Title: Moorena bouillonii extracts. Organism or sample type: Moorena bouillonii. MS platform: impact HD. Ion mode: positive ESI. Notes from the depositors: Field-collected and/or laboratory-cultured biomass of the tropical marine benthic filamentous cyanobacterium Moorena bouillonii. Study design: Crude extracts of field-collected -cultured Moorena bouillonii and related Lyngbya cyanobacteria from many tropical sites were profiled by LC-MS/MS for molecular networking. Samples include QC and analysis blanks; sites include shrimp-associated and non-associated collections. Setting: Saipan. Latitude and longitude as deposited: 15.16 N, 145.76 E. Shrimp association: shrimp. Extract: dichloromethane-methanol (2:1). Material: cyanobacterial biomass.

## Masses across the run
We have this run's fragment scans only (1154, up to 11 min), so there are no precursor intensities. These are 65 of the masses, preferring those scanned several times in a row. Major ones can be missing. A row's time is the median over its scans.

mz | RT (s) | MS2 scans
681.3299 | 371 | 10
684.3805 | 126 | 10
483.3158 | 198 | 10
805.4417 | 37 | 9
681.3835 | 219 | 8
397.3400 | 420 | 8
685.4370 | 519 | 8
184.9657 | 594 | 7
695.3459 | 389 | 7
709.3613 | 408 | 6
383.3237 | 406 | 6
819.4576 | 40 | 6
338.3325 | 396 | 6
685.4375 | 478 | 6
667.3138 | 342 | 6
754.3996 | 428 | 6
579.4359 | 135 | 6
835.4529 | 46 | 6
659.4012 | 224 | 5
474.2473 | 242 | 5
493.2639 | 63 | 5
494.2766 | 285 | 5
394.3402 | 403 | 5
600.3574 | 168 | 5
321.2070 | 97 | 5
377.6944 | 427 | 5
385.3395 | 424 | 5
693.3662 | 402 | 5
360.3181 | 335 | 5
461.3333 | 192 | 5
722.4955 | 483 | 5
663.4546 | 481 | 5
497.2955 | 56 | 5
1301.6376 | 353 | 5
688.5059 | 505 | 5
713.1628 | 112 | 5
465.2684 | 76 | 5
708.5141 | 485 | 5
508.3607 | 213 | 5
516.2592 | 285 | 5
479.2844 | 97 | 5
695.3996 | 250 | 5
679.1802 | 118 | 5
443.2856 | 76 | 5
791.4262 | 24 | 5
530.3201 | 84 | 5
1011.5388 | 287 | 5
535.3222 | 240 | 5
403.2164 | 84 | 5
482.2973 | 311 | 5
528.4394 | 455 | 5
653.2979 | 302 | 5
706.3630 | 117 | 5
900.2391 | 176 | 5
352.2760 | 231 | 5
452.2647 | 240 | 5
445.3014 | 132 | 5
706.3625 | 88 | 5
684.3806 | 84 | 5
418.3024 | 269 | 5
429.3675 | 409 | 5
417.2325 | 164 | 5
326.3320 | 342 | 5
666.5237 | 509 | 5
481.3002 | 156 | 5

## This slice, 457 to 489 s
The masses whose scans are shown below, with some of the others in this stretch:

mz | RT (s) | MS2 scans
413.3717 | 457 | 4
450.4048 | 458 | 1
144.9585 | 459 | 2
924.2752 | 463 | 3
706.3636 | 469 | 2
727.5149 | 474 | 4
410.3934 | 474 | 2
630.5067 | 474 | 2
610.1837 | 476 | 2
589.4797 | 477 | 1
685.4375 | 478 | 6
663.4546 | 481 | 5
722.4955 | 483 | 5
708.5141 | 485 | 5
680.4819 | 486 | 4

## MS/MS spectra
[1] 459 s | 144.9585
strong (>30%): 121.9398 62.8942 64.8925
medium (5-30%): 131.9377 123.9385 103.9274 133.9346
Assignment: Likely inorganic or metal-containing ion. Confidence 0.80.

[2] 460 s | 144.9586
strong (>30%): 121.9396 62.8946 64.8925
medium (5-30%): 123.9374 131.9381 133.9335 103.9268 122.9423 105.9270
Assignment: Likely inorganic or metal-containing ion. Confidence 0.80.

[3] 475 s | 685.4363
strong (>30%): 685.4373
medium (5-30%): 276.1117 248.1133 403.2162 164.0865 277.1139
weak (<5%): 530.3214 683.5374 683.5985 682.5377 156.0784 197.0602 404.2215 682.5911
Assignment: Ion formula C42H63NaO4P+; adduct and structure open. Another ion of the same compound would help confirm this.

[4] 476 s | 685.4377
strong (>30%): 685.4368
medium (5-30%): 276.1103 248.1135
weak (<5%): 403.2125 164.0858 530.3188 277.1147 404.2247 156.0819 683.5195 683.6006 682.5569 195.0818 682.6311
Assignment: Ion formula probably C42H63NaO4P+. Another ion of the same compound would help confirm this.

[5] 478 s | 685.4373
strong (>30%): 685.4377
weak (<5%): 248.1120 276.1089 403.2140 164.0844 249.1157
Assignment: Ion formula probably C42H63NaO4P+. Another ion of the same compound would help confirm this.

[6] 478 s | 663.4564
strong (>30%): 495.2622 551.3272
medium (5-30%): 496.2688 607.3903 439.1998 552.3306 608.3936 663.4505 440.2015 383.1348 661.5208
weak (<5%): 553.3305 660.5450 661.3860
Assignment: Ion formula C42H64O4P+; adduct and structure open. This scan alone may not settle the call.

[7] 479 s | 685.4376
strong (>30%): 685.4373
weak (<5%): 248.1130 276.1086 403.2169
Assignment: Ion formula probably C42H63NaO4P+. Another ion of the same compound would help confirm this.

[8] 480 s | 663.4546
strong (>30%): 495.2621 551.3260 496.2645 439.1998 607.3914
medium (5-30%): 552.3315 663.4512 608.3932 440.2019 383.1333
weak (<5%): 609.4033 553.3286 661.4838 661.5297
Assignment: Ion formula C42H64O4P+; adduct and structure open. This scan alone may not settle the call.

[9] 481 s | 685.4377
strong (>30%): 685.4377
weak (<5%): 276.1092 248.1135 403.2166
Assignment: Ion formula probably C42H63NaO4P+. Another ion of the same compound would help confirm this.

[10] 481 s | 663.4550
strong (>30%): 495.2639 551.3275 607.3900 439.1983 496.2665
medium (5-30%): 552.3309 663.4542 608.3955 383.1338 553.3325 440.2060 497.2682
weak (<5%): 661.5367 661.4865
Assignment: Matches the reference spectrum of Tris(2,4-di-tert-butylphenyl)phosphate. Formula C42H63O4P, ion [M+H]+, structure CC(C)(C)c1ccc(OP(=O)(Oc2ccc(C(C)(C)C)cc2C(C)(C)C)Oc2ccc(C(C)(C)C)cc2C(C)(C)C)c(C(C)(C)C)c1. Isomers are not excluded. (Organic acids and derivatives / Organic phosphoric acids and derivatives).
Peaks:
- 551.3275 C34H48O4P+ loss of C8H16
- 607.3900 C38H56O4P+ loss of C4H8
- 663.4542 C42H64O4P+ (precursor)

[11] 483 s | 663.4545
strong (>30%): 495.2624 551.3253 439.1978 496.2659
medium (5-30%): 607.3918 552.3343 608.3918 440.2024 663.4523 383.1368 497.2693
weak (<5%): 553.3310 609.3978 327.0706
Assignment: Ion formula C42H64O4P+; adduct and structure open. This scan alone may not settle the call.

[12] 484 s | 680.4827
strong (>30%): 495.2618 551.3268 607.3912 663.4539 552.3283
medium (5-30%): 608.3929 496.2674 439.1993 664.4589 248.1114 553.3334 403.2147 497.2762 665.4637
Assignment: Elutes with scan 10, and the two masses fit one molecule, C42H63O4P, as [M+H]+ there and [M+NH4]+ here. So this ion is probably C42H67NO4P+.
Peaks:
- 551.3268 C34H48O4P+ loss of C8H19N
- 607.3912 C38H56O4P+ loss of C4H11N
- 663.4539 C42H64O4P+ loss of NH3

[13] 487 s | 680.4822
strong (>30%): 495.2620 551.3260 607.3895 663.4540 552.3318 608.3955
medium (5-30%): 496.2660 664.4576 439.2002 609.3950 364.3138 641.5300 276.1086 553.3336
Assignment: Comes out with scan 10, and together they fit one molecule, C42H63O4P, as [M+H]+ there and [M+NH4]+ here. The ion is then C42H67NO4P+.

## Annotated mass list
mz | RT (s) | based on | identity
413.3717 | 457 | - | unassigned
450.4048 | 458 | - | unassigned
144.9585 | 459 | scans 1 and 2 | probably an inorganic or metal-containing ion
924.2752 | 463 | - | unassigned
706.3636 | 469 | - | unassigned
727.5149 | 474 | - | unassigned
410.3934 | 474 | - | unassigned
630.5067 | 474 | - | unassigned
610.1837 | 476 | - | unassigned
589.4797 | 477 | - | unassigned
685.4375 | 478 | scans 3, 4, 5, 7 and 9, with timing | probably [M+Na]+ of the molecule that gives 663.4546 (putatively Tris(2,4-di-tert-butylphenyl)phosphate), usually a lab contaminant
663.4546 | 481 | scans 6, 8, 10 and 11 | putatively Tris(2,4-di-tert-butylphenyl)phosphate, C42H63O4P [M+H]+, usually a lab contaminant
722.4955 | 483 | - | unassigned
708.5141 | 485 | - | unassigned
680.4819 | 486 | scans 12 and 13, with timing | probably [M+NH4]+ of the molecule that gives 663.4546 (putatively Tris(2,4-di-tert-butylphenyl)phosphate), usually a lab contaminant

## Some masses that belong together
- At 481 s, 3 masses probably come from one molecule, putatively Tris(2,4-di-tert-butylphenyl)phosphate (C42H63O4P), usually a lab contaminant: 663.4546 [M+H]+, 685.4375 [M+Na]+ and 680.4819 [M+NH4]+.